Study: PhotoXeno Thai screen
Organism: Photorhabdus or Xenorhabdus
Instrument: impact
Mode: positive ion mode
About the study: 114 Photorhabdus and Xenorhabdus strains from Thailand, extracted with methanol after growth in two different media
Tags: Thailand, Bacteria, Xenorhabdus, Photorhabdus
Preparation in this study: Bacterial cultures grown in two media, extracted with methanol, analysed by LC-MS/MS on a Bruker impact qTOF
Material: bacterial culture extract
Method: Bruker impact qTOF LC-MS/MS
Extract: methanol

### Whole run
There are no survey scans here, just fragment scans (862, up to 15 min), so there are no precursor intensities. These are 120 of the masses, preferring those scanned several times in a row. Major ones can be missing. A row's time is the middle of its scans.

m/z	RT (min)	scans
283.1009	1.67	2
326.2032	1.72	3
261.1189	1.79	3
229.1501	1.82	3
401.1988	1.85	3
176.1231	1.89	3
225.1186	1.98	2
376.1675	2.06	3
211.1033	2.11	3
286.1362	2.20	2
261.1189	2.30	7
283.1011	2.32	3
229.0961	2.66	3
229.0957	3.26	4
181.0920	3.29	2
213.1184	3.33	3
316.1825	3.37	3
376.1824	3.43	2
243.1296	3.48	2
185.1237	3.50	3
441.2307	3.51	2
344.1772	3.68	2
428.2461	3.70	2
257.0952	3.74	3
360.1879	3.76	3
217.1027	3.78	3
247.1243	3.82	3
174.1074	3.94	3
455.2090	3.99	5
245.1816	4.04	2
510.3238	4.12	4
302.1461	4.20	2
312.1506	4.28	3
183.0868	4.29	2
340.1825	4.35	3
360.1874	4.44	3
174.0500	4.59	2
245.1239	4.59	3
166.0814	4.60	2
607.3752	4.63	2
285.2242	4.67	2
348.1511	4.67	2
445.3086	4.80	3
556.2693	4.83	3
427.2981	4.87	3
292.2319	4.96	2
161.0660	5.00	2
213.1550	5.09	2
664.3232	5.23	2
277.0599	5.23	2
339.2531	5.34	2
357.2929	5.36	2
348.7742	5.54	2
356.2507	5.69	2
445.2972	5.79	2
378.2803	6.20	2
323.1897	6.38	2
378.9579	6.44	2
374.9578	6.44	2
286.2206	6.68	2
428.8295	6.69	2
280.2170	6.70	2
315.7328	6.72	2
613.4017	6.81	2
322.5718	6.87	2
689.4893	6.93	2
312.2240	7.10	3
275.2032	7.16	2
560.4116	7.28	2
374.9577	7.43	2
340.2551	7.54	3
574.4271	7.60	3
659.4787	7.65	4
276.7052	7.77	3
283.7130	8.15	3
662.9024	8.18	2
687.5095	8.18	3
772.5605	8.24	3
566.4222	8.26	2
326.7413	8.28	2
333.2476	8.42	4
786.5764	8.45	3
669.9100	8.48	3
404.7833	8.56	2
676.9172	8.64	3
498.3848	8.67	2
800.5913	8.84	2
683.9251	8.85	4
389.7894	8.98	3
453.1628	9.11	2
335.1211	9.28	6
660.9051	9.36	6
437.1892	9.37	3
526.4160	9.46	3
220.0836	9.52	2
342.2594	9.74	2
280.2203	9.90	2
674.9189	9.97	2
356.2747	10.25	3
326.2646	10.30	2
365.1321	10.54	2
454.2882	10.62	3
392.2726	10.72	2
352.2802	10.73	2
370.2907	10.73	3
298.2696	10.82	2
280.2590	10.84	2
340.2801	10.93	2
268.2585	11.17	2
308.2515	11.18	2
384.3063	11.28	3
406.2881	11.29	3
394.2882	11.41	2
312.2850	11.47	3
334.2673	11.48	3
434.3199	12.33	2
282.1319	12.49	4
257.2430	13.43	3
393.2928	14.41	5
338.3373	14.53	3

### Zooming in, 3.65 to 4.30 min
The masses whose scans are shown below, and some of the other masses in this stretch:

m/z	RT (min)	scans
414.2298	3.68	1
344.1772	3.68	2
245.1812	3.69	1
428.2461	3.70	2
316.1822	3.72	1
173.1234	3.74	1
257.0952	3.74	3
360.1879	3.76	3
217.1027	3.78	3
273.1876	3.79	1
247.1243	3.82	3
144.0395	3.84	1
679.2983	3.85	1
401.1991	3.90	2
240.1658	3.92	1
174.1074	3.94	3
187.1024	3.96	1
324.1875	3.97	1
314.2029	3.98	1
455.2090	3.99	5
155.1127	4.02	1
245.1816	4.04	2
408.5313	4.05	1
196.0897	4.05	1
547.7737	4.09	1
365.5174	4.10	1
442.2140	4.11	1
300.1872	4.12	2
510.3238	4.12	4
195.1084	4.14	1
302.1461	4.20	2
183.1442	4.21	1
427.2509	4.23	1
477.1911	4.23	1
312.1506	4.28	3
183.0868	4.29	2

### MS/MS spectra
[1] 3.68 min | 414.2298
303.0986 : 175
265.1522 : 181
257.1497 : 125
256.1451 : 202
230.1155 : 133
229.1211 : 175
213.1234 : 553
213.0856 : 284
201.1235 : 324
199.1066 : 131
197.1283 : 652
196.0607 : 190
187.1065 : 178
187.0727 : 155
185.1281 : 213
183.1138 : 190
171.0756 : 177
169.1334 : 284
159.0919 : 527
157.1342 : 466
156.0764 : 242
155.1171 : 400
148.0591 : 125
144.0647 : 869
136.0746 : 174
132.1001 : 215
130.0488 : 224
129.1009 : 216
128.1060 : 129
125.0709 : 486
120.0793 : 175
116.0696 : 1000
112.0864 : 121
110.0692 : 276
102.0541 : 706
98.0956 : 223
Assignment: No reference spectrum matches. No formula scored well. By mass alone: 157.1342 C8H17N2O+, 116.0696 C5H10NO2+, 102.0541 C4H8NO2+, 98.0956 C6H12N+.

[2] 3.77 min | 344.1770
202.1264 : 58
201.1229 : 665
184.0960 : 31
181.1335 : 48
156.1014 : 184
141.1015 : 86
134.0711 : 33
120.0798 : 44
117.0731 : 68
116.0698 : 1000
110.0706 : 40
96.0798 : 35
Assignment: Likely formula C15H25N3O6 ([M+H]+, ion C15H26N3O6+). (p = 0.85).
Peak assignments:
  201.1229: C9H17N2O3+
  181.1335: C10H17N2O+
  156.1014: C8H14NO2+
  141.1015: C7H13N2O+
  120.0798: C8H10N+
  116.0698: C5H10NO2+
  110.0706: C5H8N3+
Chance of each structure for C15H25N3O6 [M+H]+:
  0.28 Asp-Ile-Pro, CCC(C)C(NC(=O)C(N)CC(=O)O)C(=O)N1CCCC1C(=O)O
  0.05 Asp-Leu-Pro, CC(C)CC(NC(=O)C(N)CC(=O)O)C(=O)N1CCCC1C(=O)O
  0.67 none of these

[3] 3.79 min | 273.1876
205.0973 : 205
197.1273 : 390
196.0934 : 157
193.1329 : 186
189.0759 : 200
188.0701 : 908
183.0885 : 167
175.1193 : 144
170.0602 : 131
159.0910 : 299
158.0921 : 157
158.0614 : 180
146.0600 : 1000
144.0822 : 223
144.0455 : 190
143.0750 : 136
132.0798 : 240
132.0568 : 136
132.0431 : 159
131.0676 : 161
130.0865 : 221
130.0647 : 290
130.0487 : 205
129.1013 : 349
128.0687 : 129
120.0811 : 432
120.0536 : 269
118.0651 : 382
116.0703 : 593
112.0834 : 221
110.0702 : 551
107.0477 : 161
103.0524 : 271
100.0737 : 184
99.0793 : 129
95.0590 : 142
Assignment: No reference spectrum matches. No formula scored well.

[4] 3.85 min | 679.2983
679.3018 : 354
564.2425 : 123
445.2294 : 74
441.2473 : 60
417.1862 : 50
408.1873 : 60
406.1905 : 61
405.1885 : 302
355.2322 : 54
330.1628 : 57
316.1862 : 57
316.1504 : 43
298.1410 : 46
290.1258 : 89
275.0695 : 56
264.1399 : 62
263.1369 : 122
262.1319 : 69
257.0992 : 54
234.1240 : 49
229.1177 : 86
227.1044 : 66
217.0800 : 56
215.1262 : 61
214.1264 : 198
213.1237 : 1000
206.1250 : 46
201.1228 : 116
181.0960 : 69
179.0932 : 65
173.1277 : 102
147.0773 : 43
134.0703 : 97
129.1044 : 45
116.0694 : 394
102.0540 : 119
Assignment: Ion formula probably C32H44N6NaO9+. Another ion of the same compound would help confirm this. (p = 0.58).
Peak assignments:
  679.3018: precursor
  134.0703: C7H8N3+
  116.0694: C5H10NO2+
  102.0540: C4H8NO2+

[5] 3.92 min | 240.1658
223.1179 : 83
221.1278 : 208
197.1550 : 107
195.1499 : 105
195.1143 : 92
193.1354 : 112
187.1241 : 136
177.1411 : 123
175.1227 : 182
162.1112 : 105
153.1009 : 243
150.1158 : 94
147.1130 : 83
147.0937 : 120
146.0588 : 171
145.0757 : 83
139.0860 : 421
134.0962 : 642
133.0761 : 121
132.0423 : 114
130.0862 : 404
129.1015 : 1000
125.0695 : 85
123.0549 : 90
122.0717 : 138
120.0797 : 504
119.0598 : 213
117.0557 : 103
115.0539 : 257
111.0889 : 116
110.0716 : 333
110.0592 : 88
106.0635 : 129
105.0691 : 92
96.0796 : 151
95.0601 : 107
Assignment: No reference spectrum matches. No formula scored well.

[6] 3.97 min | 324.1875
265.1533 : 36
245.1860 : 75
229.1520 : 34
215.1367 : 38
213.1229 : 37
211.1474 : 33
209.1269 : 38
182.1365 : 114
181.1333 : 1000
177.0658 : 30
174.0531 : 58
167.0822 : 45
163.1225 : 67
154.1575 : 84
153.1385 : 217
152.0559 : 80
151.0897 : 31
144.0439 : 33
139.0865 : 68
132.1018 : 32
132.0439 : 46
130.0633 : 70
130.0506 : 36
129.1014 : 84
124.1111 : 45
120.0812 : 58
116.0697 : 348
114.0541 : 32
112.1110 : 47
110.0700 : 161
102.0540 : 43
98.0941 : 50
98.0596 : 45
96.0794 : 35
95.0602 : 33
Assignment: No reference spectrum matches. No formula scored well. By mass alone: 154.1575 C10H20N+, 153.1385 C9H17N2+, 116.0697 C5H10NO2+, 98.0941 C6H12N+.

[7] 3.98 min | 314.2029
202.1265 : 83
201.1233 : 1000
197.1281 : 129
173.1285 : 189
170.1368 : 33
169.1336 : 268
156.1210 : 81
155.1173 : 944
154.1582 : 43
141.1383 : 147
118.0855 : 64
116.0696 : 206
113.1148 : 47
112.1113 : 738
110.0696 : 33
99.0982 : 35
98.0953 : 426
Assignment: Likely formula C15H27N3O4 ([M+H]+, ion C15H28N3O4+). (p = 0.71).
Peak assignments:
  201.1233: C9H17N2O3+
  197.1281: C10H17N2O2+
  173.1285: C8H17N2O2+
  169.1336: C9H17N2O+
  155.1173: C8H15N2O+
  154.1582: C10H20N+
  141.1383: C8H17N2+
  118.0855: C5H12NO2+
  116.0696: C5H10NO2+
  112.1113: C7H14N+
  98.0953: C6H12N+

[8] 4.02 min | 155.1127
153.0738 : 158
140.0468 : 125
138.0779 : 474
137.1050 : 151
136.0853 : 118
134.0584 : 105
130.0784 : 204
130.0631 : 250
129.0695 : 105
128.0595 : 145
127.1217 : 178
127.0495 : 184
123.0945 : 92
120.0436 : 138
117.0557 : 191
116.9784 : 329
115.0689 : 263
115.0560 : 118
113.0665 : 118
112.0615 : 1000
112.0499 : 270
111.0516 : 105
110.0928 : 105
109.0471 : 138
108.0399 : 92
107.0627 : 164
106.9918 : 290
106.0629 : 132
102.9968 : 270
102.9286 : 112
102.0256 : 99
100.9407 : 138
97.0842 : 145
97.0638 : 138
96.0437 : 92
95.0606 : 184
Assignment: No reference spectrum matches. No formula scored well. Mass differences fit CH3NO to 110.0928.

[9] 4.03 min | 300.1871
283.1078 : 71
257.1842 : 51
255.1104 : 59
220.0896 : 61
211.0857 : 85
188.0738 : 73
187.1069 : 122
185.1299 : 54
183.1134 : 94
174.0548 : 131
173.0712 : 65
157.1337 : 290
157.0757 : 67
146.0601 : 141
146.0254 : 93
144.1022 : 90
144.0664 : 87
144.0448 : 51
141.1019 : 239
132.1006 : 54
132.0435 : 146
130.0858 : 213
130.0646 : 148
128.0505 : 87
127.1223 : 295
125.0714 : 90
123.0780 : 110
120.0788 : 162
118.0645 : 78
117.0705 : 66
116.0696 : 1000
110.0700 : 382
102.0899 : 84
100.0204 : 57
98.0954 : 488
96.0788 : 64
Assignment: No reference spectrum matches. No formula scored well. By mass alone: 127.1223 C7H15N2+, 116.0696 C5H10NO2+, 98.0954 C6H12N+.

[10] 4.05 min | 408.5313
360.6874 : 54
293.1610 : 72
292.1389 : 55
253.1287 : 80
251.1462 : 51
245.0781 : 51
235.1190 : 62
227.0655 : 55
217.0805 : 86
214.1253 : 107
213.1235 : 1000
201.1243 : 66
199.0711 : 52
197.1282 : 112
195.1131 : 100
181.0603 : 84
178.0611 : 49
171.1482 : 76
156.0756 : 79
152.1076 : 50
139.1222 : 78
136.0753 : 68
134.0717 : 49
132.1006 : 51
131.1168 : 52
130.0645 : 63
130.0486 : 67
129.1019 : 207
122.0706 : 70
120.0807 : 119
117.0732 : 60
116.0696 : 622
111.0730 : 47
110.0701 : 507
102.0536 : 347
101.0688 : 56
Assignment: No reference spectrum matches. No formula scored well. By mass alone: 116.0696 C5H10NO2+, 102.0536 C4H8NO2+, 101.0688 C4H9N2O+.

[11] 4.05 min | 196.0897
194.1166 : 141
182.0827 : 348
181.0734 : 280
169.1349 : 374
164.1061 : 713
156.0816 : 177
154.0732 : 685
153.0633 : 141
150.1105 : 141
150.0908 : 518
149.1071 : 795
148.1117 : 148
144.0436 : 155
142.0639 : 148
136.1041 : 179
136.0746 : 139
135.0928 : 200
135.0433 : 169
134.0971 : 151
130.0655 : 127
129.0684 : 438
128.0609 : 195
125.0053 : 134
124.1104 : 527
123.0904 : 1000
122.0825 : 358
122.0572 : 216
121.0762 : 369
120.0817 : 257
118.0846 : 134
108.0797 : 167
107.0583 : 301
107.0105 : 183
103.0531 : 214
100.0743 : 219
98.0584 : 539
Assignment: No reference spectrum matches. No formula scored well. By mass alone: 118.0846 C5H12NO2+.

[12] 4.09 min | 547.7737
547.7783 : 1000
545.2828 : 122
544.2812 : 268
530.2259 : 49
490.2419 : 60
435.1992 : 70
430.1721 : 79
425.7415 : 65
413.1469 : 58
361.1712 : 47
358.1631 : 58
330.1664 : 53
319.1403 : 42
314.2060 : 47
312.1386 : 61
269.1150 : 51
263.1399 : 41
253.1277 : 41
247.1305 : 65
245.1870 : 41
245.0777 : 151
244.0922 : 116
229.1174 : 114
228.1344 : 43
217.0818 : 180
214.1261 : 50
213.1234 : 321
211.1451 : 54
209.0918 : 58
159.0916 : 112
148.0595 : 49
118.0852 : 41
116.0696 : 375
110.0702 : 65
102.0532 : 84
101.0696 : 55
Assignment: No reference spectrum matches. No formula scored well. By mass alone: 118.0852 C5H12NO2+, 116.0696 C5H10NO2+, 102.0532 C4H8NO2+, 101.0696 C4H9N2O+.

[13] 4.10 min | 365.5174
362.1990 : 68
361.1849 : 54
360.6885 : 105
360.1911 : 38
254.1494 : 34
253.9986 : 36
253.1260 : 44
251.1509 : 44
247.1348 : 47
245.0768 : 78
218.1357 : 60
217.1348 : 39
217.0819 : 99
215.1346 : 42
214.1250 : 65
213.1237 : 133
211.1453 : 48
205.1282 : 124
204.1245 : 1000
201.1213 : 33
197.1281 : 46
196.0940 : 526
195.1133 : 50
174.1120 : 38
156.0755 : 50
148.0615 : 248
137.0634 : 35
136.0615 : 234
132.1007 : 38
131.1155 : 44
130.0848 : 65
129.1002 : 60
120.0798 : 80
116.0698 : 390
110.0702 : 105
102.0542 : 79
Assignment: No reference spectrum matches. No formula scored well. By mass alone: 116.0698 C5H10NO2+, 102.0542 C4H8NO2+.

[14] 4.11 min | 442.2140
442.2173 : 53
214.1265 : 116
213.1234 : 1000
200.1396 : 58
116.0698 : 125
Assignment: Ion formula probably C20H32N3O8+. Another ion of the same compound would help confirm this. (p = 0.66).
Peak assignments:
  442.2173: precursor
  213.1234: C10H17N2O3+
  116.0698: C5H10NO2+

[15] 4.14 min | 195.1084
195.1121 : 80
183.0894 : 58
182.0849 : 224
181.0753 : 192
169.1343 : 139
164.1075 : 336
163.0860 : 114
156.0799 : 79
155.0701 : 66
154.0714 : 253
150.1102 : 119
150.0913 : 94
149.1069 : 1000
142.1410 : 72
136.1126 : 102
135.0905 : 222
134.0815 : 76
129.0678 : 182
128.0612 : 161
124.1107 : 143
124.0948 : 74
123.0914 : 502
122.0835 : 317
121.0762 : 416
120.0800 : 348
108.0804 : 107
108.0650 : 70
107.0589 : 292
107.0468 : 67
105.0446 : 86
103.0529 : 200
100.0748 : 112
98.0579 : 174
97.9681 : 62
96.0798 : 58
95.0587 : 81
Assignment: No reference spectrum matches. No formula scored well. By mass alone: 136.1126 C9H14N+.

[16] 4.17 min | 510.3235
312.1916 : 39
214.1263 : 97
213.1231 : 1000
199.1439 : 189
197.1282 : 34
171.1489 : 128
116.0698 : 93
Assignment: [M+H]+ of C25H43N5O6; probably CC(C)C(N)C(=O)NC(C(=O)NC(C(=O)N1CCCC1C(=O)N1CCCC1C(=O)O)C(C)C)C(C)C or a near isomer. (p = 0.78).
Peak assignments:
  213.1231: C10H17N2O3+
  199.1439: C10H19N2O2+
  171.1489: C9H19N2O+
  116.0698: C5H10NO2+

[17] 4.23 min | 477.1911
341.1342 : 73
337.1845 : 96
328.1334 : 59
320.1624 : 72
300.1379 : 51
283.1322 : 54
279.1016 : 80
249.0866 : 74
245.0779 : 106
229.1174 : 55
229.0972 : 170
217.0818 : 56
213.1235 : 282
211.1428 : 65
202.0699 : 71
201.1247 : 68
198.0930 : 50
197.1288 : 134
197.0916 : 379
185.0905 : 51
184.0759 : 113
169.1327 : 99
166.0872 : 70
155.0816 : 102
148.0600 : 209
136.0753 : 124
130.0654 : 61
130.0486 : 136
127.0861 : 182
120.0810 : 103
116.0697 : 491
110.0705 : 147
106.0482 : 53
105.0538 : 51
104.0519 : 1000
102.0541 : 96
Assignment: Ion formula probably C20H30N4NaO8+. Another ion of the same compound would help confirm this. (p = 0.86).
Peak assignments:
  283.1322: C18H19O3+
  202.0699: C8H12NO5+
  184.0759: C12H10NO+
  169.1327: C9H17N2O+
  166.0872: C9H12NO2+
  148.0600: C5H10NO4+
  136.0753: C8H10NO+
  130.0654: C9H8N+
  127.0861: C6H11N2O+
  120.0810: C8H10N+
  116.0697: C5H10NO2+
  110.0705: C5H8N3+
  106.0482: C3H8NO3+
  102.0541: C4H8NO2+

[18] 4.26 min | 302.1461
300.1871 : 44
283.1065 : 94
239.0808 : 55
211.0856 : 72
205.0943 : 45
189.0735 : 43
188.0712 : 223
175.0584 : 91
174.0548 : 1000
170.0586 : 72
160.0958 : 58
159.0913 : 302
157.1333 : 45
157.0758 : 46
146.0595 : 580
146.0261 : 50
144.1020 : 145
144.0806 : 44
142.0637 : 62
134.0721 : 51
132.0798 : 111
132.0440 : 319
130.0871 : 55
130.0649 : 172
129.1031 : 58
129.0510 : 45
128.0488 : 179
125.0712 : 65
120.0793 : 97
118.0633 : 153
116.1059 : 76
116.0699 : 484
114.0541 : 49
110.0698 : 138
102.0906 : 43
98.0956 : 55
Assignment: Tentatively trp-pro, NC(Cc1c[nH]c2ccccc12)C(=O)N1CCCC1C(=O)O or a related isomer (C16H19N3O3, [M+H]+). A better scan would help confirm this. (p = 0.53).
Peak assignments:
  239.0808: C14H11N2O2+
  211.0856: C13H11N2O+
  205.0943: C11H13N2O2+
  188.0712: C11H10NO2+
  174.0548: C10H8NO2+
  170.0586: C11H8NO+
  159.0913: C10H11N2+
  157.0758: C10H9N2+
  146.0595: C9H8NO+
  144.1020: C7H14NO2+
  144.0806: C10H10N+
  142.0637: C10H8N+
  132.0798: C9H10N+
  132.0440: C8H6NO+
  130.0871: C6H12NO2+
  130.0649: C9H8N+
  128.0488: C9H6N+
  125.0712: C6H9N2O+
  120.0793: C8H10N+
  118.0633: C8H8N+
  116.1059: C6H14NO+
  116.0699: C5H10NO2+
  114.0541: C5H8NO2+
  110.0698: C5H8N3+
  102.0906: C5H12NO+
  98.0956: C6H12N+

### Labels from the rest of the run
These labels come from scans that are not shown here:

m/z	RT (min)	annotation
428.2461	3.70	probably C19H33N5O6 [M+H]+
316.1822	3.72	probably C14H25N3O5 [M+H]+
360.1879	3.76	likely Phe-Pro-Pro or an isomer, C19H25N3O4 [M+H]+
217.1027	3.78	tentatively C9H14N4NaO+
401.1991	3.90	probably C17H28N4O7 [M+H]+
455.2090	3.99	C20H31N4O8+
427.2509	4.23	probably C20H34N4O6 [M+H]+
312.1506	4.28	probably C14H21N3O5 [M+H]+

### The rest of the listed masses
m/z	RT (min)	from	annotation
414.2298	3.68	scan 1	no label
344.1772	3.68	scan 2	probably C15H25N3O6 [M+H]+
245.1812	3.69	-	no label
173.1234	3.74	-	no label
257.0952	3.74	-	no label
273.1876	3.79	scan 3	no label
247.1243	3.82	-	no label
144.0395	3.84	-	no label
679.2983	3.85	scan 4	tentatively C32H44N6NaO9+
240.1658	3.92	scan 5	no label
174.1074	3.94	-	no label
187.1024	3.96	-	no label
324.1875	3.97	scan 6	no label
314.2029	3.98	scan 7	probably C15H27N3O4 [M+H]+
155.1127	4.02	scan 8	no label
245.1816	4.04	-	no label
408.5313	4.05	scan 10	no label
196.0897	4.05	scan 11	no label
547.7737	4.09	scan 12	no label
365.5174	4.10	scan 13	no label
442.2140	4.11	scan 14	tentatively C20H32N3O8+
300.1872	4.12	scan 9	no label
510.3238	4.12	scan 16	likely CC(C)C(N)C(=O)NC(C(=O)NC(C(=O)N1CCCC1C(=O)N1CCCC1C(=O)O)C(C)C)C(C)C or an isomer, C25H43N5O6 [M+H]+
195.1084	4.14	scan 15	no label
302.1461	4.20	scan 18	tentatively trp-pro or an isomer, C16H19N3O3 [M+H]+
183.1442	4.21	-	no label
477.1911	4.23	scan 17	tentatively C20H30N4NaO8+
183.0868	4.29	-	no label